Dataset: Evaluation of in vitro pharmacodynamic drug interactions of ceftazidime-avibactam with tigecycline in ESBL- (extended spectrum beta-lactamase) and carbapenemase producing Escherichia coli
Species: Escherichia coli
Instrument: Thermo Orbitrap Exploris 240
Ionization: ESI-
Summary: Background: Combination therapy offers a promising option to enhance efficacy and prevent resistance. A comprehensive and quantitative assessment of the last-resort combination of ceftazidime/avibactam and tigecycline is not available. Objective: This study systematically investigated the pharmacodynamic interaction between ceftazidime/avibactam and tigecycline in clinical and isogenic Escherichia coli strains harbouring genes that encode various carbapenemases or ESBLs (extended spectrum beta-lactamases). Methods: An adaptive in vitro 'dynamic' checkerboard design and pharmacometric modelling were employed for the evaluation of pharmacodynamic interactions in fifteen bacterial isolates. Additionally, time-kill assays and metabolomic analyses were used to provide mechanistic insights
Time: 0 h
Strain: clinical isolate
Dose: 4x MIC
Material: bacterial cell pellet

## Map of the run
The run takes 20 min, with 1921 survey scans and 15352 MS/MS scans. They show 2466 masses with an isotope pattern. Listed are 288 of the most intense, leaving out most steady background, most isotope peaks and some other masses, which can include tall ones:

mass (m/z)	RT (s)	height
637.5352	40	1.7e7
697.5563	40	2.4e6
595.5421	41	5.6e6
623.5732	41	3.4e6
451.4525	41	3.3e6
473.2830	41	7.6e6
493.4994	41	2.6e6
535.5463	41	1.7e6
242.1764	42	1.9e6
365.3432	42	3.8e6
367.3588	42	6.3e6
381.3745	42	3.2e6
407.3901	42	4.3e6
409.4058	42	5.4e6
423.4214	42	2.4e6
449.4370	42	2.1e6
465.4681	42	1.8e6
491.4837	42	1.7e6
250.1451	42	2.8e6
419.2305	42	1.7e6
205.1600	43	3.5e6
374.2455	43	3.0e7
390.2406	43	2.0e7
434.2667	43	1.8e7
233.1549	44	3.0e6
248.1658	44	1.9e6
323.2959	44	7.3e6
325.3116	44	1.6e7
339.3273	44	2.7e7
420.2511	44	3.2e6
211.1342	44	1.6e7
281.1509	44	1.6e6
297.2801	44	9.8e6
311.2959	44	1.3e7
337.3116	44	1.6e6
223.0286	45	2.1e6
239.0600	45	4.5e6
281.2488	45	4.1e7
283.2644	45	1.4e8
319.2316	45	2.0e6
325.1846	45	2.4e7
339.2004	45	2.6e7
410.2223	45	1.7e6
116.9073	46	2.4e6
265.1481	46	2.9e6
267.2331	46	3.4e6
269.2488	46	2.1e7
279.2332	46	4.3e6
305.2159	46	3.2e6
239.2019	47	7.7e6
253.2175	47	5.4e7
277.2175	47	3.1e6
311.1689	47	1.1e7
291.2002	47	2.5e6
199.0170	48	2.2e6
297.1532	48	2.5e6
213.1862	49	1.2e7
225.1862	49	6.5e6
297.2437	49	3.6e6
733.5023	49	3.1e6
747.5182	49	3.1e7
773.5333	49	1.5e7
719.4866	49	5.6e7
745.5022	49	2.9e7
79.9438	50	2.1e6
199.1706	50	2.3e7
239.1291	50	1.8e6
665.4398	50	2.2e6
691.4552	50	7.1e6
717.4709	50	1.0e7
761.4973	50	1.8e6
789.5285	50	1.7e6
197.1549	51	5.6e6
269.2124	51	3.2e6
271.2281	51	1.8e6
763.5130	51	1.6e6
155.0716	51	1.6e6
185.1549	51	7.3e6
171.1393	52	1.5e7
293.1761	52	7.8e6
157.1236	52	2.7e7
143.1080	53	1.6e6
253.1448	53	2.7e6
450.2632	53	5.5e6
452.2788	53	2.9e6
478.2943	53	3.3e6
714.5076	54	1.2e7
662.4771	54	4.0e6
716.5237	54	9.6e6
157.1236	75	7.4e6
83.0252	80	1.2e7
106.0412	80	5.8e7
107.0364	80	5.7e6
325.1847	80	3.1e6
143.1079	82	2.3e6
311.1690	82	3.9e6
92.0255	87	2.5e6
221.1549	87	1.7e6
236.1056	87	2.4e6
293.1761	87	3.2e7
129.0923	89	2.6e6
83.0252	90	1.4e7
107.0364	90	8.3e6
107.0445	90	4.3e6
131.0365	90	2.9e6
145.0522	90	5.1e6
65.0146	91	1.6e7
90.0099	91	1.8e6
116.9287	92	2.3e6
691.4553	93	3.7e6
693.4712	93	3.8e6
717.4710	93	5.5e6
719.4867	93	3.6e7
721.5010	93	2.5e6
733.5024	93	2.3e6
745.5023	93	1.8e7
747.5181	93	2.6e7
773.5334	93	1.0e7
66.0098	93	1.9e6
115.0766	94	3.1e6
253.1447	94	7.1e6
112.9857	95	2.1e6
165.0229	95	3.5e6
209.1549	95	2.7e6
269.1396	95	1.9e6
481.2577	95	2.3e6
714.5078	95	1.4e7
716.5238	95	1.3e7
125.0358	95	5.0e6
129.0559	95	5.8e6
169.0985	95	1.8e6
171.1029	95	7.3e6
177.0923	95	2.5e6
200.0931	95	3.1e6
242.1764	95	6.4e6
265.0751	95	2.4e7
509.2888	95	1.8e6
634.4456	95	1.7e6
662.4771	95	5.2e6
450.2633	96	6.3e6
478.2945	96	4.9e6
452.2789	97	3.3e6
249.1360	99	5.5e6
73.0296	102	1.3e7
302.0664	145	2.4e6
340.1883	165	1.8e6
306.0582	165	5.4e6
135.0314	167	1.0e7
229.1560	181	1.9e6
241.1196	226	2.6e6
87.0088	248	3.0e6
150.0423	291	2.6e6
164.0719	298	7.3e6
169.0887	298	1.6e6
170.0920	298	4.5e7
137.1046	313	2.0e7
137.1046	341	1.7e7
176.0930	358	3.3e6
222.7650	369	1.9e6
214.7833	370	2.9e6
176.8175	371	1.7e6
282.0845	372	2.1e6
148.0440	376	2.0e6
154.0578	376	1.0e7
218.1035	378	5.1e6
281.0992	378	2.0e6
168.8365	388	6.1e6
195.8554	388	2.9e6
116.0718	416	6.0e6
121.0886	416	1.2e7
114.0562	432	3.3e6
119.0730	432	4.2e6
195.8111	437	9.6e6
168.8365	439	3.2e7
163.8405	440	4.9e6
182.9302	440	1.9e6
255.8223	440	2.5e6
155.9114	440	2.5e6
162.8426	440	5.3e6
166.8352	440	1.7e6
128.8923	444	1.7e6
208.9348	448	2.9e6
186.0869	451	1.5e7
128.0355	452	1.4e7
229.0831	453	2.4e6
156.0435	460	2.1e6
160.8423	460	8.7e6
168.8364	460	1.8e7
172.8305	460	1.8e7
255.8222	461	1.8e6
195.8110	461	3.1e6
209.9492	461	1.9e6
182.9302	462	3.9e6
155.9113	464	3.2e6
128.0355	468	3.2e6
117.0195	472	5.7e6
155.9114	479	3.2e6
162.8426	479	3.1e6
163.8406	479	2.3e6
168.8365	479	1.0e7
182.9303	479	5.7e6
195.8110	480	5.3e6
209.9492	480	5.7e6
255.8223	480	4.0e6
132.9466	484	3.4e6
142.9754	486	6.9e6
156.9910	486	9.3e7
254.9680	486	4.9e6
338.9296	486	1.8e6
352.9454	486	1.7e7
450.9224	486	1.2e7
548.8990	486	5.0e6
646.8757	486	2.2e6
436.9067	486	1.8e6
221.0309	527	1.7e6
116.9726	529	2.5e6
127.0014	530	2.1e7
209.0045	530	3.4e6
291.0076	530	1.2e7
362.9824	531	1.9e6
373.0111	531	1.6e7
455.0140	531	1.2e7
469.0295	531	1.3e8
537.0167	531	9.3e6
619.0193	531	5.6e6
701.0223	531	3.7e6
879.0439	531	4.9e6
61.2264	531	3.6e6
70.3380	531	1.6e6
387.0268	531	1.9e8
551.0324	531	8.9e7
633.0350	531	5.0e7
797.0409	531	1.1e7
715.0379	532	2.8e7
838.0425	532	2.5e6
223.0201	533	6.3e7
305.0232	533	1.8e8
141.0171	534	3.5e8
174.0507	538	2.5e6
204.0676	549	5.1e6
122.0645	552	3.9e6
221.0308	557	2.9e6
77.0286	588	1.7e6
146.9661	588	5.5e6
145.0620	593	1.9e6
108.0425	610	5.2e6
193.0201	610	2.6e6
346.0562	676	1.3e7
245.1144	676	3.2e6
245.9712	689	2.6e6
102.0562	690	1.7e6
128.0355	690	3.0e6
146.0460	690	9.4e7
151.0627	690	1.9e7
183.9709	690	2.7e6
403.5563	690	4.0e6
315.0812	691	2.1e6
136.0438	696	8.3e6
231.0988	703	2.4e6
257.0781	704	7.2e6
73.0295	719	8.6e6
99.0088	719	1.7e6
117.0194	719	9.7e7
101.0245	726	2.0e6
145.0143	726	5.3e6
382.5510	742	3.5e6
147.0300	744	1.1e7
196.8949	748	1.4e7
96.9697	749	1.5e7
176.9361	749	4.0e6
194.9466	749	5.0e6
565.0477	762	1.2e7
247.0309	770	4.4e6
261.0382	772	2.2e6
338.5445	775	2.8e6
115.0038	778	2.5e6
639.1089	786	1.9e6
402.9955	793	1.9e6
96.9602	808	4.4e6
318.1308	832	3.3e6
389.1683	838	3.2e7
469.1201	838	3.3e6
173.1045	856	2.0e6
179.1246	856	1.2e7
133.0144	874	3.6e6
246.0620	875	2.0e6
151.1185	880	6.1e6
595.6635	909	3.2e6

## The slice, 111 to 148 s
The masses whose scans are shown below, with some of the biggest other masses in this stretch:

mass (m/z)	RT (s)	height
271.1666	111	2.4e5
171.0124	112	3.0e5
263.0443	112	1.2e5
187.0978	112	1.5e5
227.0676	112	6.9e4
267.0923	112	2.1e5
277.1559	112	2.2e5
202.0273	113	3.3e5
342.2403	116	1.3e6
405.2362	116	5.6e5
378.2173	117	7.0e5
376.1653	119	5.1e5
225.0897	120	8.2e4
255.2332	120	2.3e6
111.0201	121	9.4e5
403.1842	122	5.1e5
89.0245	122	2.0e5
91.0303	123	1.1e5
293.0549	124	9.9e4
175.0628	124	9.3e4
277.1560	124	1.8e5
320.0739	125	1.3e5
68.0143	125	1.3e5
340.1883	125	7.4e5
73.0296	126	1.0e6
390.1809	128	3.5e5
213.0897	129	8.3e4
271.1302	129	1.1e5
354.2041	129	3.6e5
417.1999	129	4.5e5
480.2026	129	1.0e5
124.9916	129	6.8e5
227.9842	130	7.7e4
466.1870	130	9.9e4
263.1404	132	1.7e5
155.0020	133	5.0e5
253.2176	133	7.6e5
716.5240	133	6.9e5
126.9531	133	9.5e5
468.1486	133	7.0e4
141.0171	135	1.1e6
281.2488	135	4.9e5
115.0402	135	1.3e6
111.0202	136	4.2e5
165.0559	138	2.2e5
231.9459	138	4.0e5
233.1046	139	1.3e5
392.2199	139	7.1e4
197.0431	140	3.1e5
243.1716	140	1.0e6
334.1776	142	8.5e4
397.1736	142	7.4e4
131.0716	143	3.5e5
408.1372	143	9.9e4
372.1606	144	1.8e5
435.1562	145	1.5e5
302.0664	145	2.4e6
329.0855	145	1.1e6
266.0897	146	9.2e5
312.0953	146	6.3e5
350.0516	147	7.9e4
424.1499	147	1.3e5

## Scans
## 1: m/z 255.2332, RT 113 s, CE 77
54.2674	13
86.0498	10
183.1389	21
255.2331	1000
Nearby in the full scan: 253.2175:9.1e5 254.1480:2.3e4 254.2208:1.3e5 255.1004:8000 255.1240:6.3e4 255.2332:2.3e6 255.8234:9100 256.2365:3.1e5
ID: Composition C16H31O2-; not identified further. This scan alone may not settle the call.

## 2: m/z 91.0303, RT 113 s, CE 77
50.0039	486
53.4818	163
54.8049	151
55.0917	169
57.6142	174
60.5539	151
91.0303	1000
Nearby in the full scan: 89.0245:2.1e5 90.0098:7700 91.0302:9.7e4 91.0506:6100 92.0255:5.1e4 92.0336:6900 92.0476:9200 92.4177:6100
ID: Composition C5H3N2-; not identified further. This scan alone may not settle the call.

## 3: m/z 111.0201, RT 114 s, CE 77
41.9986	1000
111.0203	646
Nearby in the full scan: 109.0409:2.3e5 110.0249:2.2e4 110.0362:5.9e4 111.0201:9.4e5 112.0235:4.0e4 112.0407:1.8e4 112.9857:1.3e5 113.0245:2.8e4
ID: Composition C4H3N2O2-; not identified further. This scan alone may not settle the call.
Assigned peaks:
41.9986 CNO-
111.0203 precursor

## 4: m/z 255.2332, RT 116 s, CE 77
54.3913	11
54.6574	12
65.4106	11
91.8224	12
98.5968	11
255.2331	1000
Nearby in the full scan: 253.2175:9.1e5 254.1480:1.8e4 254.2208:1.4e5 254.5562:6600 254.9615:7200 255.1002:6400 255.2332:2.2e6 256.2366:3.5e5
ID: Composition C16H31O2-; not identified further. This scan alone may not settle the call.

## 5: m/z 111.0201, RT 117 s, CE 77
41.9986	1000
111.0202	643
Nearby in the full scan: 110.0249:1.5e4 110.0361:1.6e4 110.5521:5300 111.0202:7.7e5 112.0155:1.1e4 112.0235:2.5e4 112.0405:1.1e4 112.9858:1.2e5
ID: Composition C4H3N2O2-; not identified further. This scan alone may not settle the call.
Assigned peaks:
41.9986 CNO-
111.0202 precursor

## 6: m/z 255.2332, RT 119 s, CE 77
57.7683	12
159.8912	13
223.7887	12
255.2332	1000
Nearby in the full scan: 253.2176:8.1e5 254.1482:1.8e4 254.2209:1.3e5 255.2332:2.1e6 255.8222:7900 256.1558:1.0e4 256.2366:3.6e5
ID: Composition C16H31O2-; not identified further. This scan alone may not settle the call.

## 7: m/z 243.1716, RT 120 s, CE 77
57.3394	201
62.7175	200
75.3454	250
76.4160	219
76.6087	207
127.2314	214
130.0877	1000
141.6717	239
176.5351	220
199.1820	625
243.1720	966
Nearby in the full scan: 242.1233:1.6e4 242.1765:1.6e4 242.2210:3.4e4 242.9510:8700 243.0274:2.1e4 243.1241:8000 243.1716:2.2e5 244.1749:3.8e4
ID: C12H23N2O3-; most likely C12H24N2O3 as [M-H]-. No structure assigned.

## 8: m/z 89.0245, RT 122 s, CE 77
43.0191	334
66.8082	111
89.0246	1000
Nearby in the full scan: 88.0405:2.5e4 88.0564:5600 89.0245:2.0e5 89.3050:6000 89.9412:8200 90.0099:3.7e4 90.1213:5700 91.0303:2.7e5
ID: Composition C3H5O3-; not identified further. This scan alone may not settle the call.
Assigned peaks:
43.0191 C2H3O-
89.0246 precursor

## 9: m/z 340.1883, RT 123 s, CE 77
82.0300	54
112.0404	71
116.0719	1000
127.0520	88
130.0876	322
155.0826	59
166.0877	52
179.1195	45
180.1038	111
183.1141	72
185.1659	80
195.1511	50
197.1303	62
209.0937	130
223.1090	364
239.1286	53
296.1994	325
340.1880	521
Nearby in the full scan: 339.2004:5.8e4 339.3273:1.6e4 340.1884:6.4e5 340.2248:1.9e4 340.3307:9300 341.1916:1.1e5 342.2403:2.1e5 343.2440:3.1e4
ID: Composition C16H26N3O5-; not identified further.
Assigned peaks:
82.0300 C4H4NO-
112.0404 C5H6NO2-
116.0719 C5H10NO2-
127.0520 C5H7N2O2-
130.0876 C6H12NO2-
155.0826 C7H11N2O2-
166.0877 C9H12NO2-
179.1195 C10H15N2O-
180.1038 C10H14NO2-
183.1141 C9H15N2O2-
185.1659 C10H21N2O-
195.1511 C11H19N2O-
197.1303 C10H17N2O2-
209.0937 C10H13N2O3-
223.1090 C11H15N2O3-
239.1286 C13H19O4-
340.1880 precursor

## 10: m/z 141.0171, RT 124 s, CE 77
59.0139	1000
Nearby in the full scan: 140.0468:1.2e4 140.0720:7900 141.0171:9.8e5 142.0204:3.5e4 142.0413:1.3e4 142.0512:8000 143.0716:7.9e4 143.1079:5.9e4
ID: Tentative composition C4H6NaO4-. Another ion of the same compound would help confirm this.
Assigned peaks:
59.0139 C2H3O2-

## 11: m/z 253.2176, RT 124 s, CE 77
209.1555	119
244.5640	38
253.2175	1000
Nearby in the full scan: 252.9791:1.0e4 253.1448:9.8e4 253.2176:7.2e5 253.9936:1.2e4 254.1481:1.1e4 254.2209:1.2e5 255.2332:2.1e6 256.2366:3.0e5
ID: C16H29O2-; most likely C16H30O2 as [M-H]-. No structure assigned. This scan alone may not settle the call.
Assigned peaks:
209.1555 C13H21O2-
253.2175 precursor

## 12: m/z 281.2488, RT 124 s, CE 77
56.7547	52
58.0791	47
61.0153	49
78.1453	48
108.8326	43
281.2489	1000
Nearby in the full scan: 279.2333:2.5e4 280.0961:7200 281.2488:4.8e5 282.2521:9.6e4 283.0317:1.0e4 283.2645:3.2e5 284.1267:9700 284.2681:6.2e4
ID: Composition C18H33O2-; not identified further. This scan alone may not settle the call.

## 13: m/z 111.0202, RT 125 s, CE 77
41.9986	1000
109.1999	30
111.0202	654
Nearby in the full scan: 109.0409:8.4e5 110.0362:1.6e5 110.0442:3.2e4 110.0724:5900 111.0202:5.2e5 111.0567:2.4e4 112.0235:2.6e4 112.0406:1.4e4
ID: Composition C4H3N2O2-; not identified further. This scan alone may not settle the call.
Assigned peaks:
41.9986 CNO-
111.0202 precursor

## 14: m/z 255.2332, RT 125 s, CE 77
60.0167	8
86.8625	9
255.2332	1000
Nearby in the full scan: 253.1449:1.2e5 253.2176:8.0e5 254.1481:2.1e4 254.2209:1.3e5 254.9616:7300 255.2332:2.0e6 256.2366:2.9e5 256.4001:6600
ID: Tentative composition C16H31O2-. This scan alone may not settle the call.

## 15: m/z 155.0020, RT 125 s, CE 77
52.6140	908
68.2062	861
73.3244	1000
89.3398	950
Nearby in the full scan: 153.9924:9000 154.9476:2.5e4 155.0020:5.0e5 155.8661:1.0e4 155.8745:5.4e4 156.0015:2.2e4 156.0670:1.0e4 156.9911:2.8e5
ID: Tentative composition C3H7O5S-. This scan alone may not settle the call. Some main peaks are unassigned, so the spectrum may be mixed.

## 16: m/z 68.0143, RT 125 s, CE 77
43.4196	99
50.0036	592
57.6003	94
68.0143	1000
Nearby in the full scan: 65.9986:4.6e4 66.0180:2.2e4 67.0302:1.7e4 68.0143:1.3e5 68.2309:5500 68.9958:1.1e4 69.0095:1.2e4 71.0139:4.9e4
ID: C3H2NO-; most likely C3H3NO as [M-H]-. No structure assigned. This scan alone may not settle the call.
Assigned peaks:
50.0036 C3N-
68.0143 precursor

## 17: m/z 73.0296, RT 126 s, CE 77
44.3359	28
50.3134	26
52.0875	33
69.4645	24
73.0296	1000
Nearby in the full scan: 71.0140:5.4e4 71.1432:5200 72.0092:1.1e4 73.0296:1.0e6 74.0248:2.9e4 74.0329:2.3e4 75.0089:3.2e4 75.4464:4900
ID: Composition C3H5O2-; not identified further. This scan alone may not settle the call.

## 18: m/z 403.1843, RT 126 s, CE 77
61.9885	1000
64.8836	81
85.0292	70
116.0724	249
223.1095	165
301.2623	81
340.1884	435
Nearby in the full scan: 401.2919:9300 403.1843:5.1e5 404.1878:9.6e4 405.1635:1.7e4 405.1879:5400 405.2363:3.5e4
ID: Formula candidates: C16H27N4O8-, score 0.15. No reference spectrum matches.

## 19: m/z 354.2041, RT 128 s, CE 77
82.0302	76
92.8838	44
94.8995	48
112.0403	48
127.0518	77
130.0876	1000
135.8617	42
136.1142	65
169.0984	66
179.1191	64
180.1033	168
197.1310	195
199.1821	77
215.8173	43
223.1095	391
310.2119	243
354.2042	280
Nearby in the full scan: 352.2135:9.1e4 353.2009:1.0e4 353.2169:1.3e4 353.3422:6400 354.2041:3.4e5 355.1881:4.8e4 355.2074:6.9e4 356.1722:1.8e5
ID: Composition C17H28N3O5-; not identified further.
Assigned peaks:
82.0302 C4H4NO-
112.0403 C5H6NO2-
127.0518 C5H7N2O2-
130.0876 C6H12NO2-
136.1142 C9H14N-
169.0984 C8H13N2O2-
179.1191 C10H15N2O-
180.1033 C10H14NO2-
199.1821 C11H23N2O-
223.1095 C11H15N2O3-
354.2042 precursor

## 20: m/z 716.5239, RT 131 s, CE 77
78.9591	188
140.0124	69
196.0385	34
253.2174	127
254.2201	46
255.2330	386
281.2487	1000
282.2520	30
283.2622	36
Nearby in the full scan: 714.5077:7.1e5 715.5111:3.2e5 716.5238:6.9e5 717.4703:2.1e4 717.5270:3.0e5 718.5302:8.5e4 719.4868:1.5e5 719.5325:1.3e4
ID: PE 16:0_18:1, C39H76NO8P, [M-H]-; phosphatidylethanolamine by its class-specific fragments.
Assigned peaks:
78.9591 O3P-
140.0124 C2H7NO4P-
253.2174 C16H29O2-
255.2330 C16H31O2-
281.2487 C18H33O2-

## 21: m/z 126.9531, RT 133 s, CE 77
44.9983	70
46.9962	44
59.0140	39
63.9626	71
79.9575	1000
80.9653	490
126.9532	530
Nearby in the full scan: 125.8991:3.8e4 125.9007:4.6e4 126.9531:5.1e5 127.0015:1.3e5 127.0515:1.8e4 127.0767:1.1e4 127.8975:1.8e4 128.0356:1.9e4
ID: CH3O3S2-; most likely CH4O3S2 as [M-H]-. No structure assigned.
Ranked candidates for CH4O3S2 [M-H]-:
sulfanylmethanesulfonic acid, O=S(=O)(O)CS 0.38
sulfosulfanylmethane, CSS(=O)(=O)O 0.37
other 0.25
Assigned peaks:
44.9983 CHO2-
46.9962 CH3S-
80.9653 HO3S-
126.9532 precursor

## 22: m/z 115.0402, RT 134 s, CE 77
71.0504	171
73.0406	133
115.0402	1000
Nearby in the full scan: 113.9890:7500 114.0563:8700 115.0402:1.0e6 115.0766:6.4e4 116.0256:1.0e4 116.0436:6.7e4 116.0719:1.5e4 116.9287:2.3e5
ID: C5H7O3-; most likely C5H8O3 as [M-H]-. No structure assigned.
Ranked candidates for C5H8O3 [M-H]-:
3-Oxopentanoic acid, CCC(=O)CC(=O)O 0.27
Levulinic acid, CC(=O)CCC(=O)O 0.08
5-oxopentanoate, O=CCCCC(=O)O 0.08
2-Hydroxy-3-methylbut-2-enoic acid, CC(C)=C(O)C(=O)O 0.06
other 0.51
Assigned peaks:
71.0504 C4H7O-
115.0402 precursor

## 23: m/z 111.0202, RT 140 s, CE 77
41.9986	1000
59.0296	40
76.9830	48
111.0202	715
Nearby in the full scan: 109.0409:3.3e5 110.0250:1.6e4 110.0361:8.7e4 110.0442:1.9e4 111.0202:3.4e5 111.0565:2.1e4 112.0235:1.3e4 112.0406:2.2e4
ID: Composition C4H3N2O2-; not identified further.
Assigned peaks:
41.9986 CNO-
111.0202 precursor

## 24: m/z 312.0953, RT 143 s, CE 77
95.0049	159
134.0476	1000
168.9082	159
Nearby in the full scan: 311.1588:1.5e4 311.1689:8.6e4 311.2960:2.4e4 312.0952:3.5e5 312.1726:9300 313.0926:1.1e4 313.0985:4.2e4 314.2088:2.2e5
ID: Composition C11H14N5O6-; not identified further.
Assigned peaks:
134.0476 C5H4N5-

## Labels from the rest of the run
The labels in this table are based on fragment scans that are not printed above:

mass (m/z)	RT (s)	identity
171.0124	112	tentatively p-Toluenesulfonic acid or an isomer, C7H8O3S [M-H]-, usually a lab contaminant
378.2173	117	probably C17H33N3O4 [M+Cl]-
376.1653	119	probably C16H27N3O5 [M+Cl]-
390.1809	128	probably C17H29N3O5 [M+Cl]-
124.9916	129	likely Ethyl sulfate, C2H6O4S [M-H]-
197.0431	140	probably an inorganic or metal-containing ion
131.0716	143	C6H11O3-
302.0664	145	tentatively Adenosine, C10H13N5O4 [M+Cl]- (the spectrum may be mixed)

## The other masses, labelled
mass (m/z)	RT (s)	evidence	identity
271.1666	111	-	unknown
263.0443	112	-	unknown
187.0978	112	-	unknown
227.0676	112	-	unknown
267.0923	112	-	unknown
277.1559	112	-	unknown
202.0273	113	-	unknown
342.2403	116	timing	probably [M-H]- of the molecule that gives 378.2173 (C17H33N3O4)
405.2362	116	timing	probably [M+NO3]- of the molecule that gives 378.2173 (C17H33N3O4)
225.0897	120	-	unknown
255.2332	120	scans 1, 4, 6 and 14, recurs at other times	probably C16H31O2- (perhaps background, or a peak's tail)
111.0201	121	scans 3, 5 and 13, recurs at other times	probably C4H3N2O2- (perhaps background, or a peak's tail)
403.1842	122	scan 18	unknown
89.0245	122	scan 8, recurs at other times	probably C3H5O3- (perhaps background, or a peak's tail)
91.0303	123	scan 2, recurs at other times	probably C5H3N2- (perhaps background, or a peak's tail)
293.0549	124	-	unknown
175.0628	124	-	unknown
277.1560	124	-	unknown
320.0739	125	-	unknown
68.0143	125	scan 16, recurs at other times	probably C3H3NO [M-H]- (perhaps background, or a peak's tail)
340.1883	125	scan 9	C16H26N3O5-
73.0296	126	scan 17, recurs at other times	probably C3H5O2- (perhaps background, or a peak's tail)
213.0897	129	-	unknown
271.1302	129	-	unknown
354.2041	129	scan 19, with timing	probably [M-H]- of the molecule that gives 390.1809 (C17H29N3O5)
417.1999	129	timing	probably [M+NO3]- of the molecule that gives 390.1809 (C17H29N3O5)
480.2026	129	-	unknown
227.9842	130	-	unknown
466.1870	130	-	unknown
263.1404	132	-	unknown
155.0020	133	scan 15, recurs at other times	tentatively C3H7O5S- (the spectrum may be mixed) (perhaps background, or a peak's tail)
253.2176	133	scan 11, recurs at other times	probably C16H30O2 [M-H]- (perhaps background, or a peak's tail)
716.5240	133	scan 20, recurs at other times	PE 16:0_18:1, C39H76NO8P [M-H]- (perhaps background, or a peak's tail)
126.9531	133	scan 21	probably CH4O3S2 [M-H]-
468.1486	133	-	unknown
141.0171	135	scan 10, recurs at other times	tentatively C4H6NaO4- (perhaps background, or a peak's tail)
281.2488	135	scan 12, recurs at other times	probably C18H33O2- (perhaps background, or a peak's tail)
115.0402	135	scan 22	probably C5H8O3 [M-H]-
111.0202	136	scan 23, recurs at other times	C4H3N2O2- (perhaps background, or a peak's tail)
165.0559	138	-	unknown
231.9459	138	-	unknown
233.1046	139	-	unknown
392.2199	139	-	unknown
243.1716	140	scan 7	probably C12H24N2O3 [M-H]-
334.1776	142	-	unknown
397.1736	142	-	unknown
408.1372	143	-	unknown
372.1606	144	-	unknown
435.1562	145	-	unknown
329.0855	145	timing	probably [M+NO3]- of the molecule that gives 302.0664 (tentatively Adenosine)
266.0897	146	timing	probably [M-H]- of the molecule that gives 302.0664 (tentatively Adenosine)
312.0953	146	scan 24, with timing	probably [M+HCOO]- of the molecule that gives 302.0664 (tentatively Adenosine)
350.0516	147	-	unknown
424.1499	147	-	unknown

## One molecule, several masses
- At 117 s, 3 masses probably come from one molecule, C17H33N3O4: 378.2173 [M+Cl]-, 342.2403 [M-H]- and 405.2362 [M+NO3]-.
- At 128 s, 3 masses probably come from one molecule, C17H29N3O5: 390.1809 [M+Cl]-, 354.2041 [M-H]- and 417.1999 [M+NO3]-.
- At 145 s, 4 masses probably come from one molecule, tentatively Adenosine (C10H13N5O4): 302.0664 [M+Cl]-, 266.0897 [M-H]-, 312.0953 [M+HCOO]- and 329.0855 [M+NO3]-.